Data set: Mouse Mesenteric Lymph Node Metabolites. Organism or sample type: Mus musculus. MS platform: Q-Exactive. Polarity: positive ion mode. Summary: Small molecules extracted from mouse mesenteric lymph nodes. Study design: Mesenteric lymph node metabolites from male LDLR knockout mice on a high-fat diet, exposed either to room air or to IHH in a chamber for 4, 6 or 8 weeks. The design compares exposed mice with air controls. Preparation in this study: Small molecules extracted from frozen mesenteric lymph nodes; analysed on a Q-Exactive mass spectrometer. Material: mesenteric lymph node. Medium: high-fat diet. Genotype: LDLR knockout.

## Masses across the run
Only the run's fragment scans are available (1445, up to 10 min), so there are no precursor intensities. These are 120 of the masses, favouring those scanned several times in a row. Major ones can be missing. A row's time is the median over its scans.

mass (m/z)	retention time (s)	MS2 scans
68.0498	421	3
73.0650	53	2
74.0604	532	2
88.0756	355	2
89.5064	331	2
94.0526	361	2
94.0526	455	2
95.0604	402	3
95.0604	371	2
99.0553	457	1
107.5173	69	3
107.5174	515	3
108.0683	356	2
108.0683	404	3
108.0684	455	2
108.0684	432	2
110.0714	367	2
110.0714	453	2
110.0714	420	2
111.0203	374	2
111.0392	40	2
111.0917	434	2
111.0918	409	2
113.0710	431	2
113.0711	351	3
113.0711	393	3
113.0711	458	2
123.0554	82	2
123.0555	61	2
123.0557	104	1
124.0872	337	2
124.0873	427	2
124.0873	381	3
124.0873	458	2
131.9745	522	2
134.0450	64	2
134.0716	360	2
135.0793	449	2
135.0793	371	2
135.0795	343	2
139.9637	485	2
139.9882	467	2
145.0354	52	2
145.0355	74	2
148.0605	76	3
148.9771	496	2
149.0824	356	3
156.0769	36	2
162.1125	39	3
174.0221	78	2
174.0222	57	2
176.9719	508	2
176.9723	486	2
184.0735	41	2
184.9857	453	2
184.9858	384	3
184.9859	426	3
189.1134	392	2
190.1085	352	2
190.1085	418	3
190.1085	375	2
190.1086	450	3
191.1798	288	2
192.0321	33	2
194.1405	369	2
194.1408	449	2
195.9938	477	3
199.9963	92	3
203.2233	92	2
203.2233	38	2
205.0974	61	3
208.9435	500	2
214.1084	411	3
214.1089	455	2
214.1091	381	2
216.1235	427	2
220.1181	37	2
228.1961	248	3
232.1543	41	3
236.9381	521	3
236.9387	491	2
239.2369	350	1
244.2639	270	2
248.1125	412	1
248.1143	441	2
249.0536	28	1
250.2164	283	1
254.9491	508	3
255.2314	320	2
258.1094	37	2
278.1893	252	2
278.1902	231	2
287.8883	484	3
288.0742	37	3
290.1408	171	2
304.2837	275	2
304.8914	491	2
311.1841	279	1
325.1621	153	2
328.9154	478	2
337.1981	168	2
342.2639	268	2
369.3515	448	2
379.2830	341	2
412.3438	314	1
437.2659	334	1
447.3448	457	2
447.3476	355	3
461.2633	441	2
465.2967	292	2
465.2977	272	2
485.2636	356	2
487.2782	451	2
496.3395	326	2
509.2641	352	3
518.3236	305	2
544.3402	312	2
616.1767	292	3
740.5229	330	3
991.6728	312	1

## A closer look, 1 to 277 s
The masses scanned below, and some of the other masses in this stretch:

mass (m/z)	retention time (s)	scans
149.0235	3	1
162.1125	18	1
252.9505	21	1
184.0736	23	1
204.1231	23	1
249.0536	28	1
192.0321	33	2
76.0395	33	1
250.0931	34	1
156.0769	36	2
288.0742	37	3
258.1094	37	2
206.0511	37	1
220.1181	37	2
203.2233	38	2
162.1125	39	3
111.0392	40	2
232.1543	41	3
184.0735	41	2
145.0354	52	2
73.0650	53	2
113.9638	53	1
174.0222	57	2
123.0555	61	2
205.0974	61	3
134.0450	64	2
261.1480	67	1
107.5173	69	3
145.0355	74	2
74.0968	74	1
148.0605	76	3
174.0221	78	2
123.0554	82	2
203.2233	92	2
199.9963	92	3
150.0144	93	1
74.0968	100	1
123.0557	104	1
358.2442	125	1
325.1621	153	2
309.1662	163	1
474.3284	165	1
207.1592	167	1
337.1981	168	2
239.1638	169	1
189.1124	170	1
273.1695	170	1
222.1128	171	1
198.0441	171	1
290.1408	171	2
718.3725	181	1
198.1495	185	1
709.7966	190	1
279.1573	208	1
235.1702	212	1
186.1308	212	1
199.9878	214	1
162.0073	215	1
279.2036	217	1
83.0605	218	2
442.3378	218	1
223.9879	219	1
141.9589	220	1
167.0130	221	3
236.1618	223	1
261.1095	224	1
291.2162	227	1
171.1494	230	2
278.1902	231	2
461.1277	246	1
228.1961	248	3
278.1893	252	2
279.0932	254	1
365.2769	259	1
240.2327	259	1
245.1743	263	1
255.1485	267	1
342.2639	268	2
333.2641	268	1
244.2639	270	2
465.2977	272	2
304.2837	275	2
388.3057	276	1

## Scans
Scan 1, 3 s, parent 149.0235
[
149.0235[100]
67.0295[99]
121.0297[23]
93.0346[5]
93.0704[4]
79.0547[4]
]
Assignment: Ion formula C8H5O3+; adduct and structure open.

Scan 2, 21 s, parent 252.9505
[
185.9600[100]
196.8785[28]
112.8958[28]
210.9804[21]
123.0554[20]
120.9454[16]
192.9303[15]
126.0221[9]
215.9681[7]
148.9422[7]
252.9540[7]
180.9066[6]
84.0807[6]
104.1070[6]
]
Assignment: Losses from the precursor: C2H4O2 to 192.9303.

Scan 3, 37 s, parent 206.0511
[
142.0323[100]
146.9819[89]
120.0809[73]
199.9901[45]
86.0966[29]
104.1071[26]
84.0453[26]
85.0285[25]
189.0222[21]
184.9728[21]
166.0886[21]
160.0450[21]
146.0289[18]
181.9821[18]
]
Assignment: Losses from the precursor: CH2O2 to 160.0450, C2H4O2 to 146.0289. By mass alone: 84.0453 C4H6NO+. Commonly read as 84.0453 (glutamate or glutamine fragment), though other structures fit.

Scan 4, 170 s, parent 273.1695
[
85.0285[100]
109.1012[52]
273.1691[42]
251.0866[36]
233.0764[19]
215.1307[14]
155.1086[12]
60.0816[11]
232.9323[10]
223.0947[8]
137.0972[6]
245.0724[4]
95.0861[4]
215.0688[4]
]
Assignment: Tentative composition C14H25O5+. This spectrum alone may not be enough to confirm it. (p = 0.60).
Peak formulas, by exact mass:
- 273.1691 = C14H25O5+ (precursor)
- 137.0972 = C9H13O+
- 109.1012 = C8H13+
- 95.0861 = C7H11+
- 85.0285 = C4H5O2+

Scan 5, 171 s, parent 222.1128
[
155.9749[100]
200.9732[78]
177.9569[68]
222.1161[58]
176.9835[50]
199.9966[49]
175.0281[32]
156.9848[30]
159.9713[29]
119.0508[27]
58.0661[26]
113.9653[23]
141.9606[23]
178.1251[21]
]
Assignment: By mass alone: 58.0661 C3H8N+.

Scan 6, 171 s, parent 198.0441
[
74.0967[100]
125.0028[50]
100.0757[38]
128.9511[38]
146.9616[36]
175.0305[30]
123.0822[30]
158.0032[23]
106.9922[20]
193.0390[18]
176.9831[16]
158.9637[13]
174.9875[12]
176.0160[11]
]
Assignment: By mass alone: 74.0967 C4H12N+.

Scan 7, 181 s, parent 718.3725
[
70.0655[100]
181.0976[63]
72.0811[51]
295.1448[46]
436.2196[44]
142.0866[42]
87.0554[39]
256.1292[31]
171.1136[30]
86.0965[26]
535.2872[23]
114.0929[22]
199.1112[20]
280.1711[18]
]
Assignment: C34H52N7O10+; most likely C34H51N7O10 as [M+H]+. No structure assigned. (p = 0.85).
Peak formulas, by exact mass:
- 295.1448 = C18H19N2O2+
- 199.1112 = C14H15O+
- 181.0976 = C9H13N2O2+
- 171.1136 = C8H15N2O2+
- 142.0866 = C7H12NO2+
- 87.0554 = C3H7N2O+
- 86.0965 = C5H12N+
- 72.0811 = C4H10N+
- 70.0655 = C4H8N+
Structure candidates for C34H51N7O10 [M+H]+, most likely first:
- CC(=O)NC(C(=O)NC(CC(N)=O)C(=O)N1CCCC1C(=O)NC(C(=O)NC(C(=O)NC(Cc1ccccc1)C(=O)O)C(C)C)C(C)O)C(C)C (in silico) 18%
- not listed 82%

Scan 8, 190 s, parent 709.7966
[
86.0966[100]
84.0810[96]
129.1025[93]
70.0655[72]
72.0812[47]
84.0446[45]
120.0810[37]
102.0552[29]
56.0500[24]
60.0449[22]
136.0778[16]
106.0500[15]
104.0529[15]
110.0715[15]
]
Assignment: By mass alone: 120.0810 C8H10N+, 106.0500 C3H8NO3+, 102.0552 C4H8NO2+, 86.0966 C5H12N+, 84.0810 C5H10N+, 84.0446 C4H6NO+, 72.0812 C4H10N+, 70.0655 C4H8N+, 60.0449 C2H6NO+, 56.0500 C3H6N+. Commonly read as 120.0810 (phenylalanine immonium), 86.0966 (leucine or isoleucine immonium), 84.0810 (lysine or pipecolate immonium), though other structures fit.

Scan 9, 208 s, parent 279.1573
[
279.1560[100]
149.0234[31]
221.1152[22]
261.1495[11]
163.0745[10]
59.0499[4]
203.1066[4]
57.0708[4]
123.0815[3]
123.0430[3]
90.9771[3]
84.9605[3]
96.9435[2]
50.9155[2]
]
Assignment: Ion formula C14H24NaO4+; adduct and structure open. A better scan would help confirm this.

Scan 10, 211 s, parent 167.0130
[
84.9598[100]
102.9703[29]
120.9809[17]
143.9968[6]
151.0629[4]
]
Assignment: Reads as inorganic or metal-containing ion. (p = 0.80)

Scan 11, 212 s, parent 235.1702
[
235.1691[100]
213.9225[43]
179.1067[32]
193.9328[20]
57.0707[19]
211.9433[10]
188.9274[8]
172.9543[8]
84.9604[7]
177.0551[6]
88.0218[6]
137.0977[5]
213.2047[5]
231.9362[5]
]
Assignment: Tentative composition C15H23O2+. A better scan would help confirm this.

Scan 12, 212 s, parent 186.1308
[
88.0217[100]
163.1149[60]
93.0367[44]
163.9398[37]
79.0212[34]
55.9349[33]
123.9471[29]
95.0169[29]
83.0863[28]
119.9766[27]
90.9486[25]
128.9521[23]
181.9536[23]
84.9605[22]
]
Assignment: Tentative composition C10H20NS+. Much of the strong signal is not assigned to this ion.

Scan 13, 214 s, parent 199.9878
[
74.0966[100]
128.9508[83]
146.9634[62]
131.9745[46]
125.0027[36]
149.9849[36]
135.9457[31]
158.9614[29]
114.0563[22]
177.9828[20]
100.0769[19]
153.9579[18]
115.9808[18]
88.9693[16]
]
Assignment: Reads as inorganic or metal-containing ion. (p = 0.80)

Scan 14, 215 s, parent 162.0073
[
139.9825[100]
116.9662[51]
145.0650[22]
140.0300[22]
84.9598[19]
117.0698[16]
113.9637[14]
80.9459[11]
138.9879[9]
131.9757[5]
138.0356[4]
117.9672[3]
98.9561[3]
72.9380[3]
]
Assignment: Reads as inorganic or metal-containing ion. (p = 0.80)

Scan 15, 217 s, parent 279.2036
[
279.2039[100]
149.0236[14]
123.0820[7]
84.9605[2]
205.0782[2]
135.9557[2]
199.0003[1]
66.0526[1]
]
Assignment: Ion formula C14H28N2NaO2+; adduct and structure open. Another ion of the same compound would help confirm this.

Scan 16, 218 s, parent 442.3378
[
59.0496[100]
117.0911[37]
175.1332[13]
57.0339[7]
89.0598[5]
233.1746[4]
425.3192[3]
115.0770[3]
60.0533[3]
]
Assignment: [M+NH4]+ of C21H44O8, probably PPG (7), CC(O)COC(C)COC(C)COC(C)COC(C)COC(C)COC(C)CO. (p = 0.85). Likely class: Organooxygen compounds.
Peak formulas, by exact mass:
- 233.1746 = C12H25O4+
- 175.1332 = C9H19O3+
- 117.0911 = C6H13O2+
- 89.0598 = C4H9O2+
- 59.0496 = C3H7O+
- 57.0339 = C3H5O+
Structure candidates for C21H44O8 [M+NH4]+, most likely first:
- PPG (7), CC(O)COC(C)COC(C)COC(C)COC(C)COC(C)COC(C)CO 85%
- CC(O)COCC(C)OCC(C)OCC(C)OCC(C)OCC(C)OCC(C)O 3%
- not listed 12%

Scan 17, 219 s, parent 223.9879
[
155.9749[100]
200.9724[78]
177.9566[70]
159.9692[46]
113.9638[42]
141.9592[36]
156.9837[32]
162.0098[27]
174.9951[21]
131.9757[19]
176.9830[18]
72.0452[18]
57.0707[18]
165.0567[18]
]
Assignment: Reads as inorganic or metal-containing ion. (p = 0.80)

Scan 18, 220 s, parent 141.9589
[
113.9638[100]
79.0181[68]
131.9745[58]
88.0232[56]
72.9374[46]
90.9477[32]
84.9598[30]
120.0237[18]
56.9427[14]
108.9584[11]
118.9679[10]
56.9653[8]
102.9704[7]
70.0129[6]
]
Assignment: Reads as inorganic or metal-containing ion. (p = 0.80)

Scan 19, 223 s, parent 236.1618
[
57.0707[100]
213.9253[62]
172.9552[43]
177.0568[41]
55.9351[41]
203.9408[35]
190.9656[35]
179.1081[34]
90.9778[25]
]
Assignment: Reads as inorganic or metal-containing ion. A better scan would help confirm this. (p = 0.74)

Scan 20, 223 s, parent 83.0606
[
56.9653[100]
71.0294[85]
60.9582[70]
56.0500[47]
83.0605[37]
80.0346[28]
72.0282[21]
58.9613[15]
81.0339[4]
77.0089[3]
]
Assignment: Tentative composition C4H7N2+. This spectrum alone may not be enough to confirm it. Much of the strong signal is not assigned to this ion.

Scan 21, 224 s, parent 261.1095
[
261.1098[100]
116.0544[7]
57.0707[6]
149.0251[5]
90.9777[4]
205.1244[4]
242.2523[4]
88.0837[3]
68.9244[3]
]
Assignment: Tentative composition C13H18NaO4+. Another ion of the same compound would help confirm this.

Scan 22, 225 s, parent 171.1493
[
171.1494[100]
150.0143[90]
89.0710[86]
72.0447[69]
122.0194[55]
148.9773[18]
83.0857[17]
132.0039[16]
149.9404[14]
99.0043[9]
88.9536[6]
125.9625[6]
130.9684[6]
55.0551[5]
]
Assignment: Ion formula C9H19N2O+; adduct and structure open. A better scan would help confirm this.

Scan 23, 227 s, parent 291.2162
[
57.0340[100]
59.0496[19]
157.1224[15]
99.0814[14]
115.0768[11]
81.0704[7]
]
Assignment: [M+H]+ of C15H30O5; a weak lead is C=CCOCC(C)OCC(C)OCC(C)OCC(C)O or something close to it. (p = 0.51).
Peak formulas, by exact mass:
- 157.1224 = C9H17O2+
- 99.0814 = C6H11O+
- 81.0704 = C6H9+
- 59.0496 = C3H7O+
- 57.0340 = C3H5O+
Structure candidates for C15H30O5 [M+H]+, most likely first:
- C=CCOCC(C)OCC(C)OCC(C)OCC(C)O 40%
- 2-[2-[2-(2-prop-2-enoxypropoxy)propoxy]propoxy]propan-1-ol, C=CCOC(C)COC(C)COC(C)COC(C)CO 18%
- not listed 42%

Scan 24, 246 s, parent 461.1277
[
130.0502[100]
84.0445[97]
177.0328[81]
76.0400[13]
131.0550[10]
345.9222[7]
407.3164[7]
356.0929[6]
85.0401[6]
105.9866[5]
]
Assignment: By mass alone: 130.0502 C5H8NO3+, 85.0401 C3H5N2O+, 84.0445 C4H6NO+, 76.0400 C2H6NO2+. Commonly read as 84.0445 (glutamate or glutamine fragment), though other structures fit.

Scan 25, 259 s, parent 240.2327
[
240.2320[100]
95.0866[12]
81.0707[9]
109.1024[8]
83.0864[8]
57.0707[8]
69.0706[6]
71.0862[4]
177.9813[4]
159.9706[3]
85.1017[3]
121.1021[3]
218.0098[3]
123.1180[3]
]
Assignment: Tentative composition C15H30NO+. (p = 0.89).
Peak formulas, by exact mass:
- 240.2320 = C15H30NO+ (precursor)
- 123.1180 = C9H15+
- 121.1021 = C9H13+
- 109.1024 = C8H13+
- 95.0866 = C7H11+
- 85.1017 = C6H13+
- 83.0864 = C6H11+
- 81.0707 = C6H9+
- 71.0862 = C5H11+
- 69.0706 = C5H9+
- 57.0707 = C4H9+

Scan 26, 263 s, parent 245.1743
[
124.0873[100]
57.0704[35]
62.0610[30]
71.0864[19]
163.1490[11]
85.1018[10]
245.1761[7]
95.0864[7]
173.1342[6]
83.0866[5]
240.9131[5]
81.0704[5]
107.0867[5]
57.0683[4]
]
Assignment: By mass alone: 95.0864 C7H11+, 85.1018 C6H13+, 83.0866 C6H11+, 71.0864 C5H11+, 57.0704 C4H9+.

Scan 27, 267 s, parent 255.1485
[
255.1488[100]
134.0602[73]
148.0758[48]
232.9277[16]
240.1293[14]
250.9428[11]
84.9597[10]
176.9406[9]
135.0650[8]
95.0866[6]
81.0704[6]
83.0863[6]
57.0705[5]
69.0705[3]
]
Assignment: By mass alone: 95.0866 C7H11+, 83.0863 C6H11+, 81.0704 C6H9+, 57.0705 C4H9+. Ranked ion formulas (unconfirmed): C16H19N2O+, score 0.28.

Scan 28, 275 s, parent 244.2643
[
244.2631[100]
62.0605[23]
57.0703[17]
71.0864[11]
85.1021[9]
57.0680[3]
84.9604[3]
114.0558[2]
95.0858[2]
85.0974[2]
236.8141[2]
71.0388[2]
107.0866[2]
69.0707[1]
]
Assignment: C15H34NO+; most likely C15H33NO as [M+H]+. No structure assigned. (p = 0.76).
Peak formulas, by exact mass:
- 244.2631 = C15H34NO+ (precursor)
- 95.0858 = C7H11+
- 85.1021 = C6H13+
- 71.0864 = C5H11+
- 69.0707 = C5H9+
- 62.0605 = C2H8NO+
- 57.0703 = C4H9+
Structure candidates for C15H33NO [M+H]+, most likely first:
- 2-(tridecan-2-ylamino)ethanol, CCCCCCCCCCCC(C)NCCO 13%
- not listed 87%

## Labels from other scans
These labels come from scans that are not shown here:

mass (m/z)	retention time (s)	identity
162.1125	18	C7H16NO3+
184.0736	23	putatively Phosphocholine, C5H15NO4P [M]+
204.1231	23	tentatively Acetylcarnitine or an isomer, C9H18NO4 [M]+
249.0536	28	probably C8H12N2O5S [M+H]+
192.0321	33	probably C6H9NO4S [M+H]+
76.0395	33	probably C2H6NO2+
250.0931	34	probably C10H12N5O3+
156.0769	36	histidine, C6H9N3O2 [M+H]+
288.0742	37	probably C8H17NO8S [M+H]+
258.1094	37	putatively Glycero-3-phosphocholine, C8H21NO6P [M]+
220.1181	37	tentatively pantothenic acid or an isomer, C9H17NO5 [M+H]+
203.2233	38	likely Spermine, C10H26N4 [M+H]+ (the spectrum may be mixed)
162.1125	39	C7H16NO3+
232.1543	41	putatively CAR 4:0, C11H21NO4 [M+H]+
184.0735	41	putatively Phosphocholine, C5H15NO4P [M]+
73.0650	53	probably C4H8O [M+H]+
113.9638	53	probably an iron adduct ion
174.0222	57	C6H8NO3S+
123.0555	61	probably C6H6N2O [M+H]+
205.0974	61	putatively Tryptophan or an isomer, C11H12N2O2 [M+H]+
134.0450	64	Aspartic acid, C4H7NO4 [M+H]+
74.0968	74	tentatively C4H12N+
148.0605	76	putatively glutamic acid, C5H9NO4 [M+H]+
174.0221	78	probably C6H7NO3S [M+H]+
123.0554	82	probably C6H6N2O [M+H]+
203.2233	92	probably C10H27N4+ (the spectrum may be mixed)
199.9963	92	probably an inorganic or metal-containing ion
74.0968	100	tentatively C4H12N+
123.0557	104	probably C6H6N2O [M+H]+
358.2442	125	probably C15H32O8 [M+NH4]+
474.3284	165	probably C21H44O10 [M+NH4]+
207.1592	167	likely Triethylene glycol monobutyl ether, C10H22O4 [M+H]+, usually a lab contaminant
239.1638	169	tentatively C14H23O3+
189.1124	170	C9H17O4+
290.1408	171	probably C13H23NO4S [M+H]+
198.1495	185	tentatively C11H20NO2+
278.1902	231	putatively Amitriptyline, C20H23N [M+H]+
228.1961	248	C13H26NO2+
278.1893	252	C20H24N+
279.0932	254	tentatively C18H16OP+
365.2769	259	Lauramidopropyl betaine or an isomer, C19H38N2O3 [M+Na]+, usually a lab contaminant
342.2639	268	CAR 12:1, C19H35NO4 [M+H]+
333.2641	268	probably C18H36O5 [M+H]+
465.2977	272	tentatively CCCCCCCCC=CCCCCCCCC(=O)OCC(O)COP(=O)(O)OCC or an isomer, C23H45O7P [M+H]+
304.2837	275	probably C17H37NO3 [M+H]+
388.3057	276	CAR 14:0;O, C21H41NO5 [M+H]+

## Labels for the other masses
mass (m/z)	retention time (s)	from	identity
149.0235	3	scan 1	probably C8H5O3+
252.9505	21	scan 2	unlabelled
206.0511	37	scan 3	unlabelled
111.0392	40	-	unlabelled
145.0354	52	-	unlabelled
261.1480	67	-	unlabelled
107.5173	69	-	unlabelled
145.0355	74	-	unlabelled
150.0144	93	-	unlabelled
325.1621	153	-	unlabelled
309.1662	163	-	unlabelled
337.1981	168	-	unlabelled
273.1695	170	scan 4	tentatively C14H25O5+
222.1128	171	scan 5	unlabelled
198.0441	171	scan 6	unlabelled
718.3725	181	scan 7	probably C34H51N7O10 [M+H]+
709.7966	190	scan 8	unlabelled
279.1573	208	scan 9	probably C14H24NaO4+
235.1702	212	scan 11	tentatively C15H23O2+
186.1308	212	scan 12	tentatively C10H20NS+ (the spectrum may be mixed)
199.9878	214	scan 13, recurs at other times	probably an inorganic or metal-containing ion (perhaps background, or a peak's tail)
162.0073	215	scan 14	probably an inorganic or metal-containing ion
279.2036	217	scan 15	probably C14H28N2NaO2+
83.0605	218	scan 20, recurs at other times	tentatively C4H7N2+ (the spectrum may be mixed) (perhaps background, or a peak's tail)
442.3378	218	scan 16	likely PPG (7), C21H44O8 [M+NH4]+, usually a lab contaminant
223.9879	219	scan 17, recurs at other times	probably an inorganic or metal-containing ion (perhaps background, or a peak's tail)
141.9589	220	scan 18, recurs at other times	probably an inorganic or metal-containing ion (perhaps background, or a peak's tail)
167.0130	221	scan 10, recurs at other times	probably an inorganic or metal-containing ion (perhaps background, or a peak's tail)
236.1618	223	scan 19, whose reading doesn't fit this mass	unlabelled
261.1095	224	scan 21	tentatively C13H18NaO4+
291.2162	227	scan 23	tentatively C=CCOCC(C)OCC(C)OCC(C)OCC(C)O or an isomer, C15H30O5 [M+H]+, usually a lab contaminant
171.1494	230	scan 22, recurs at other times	probably C9H19N2O+ (perhaps background, or a peak's tail)
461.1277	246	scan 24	unlabelled
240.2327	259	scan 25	tentatively C15H30NO+
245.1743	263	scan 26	unlabelled
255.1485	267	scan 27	unlabelled
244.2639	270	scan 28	probably C15H33NO [M+H]+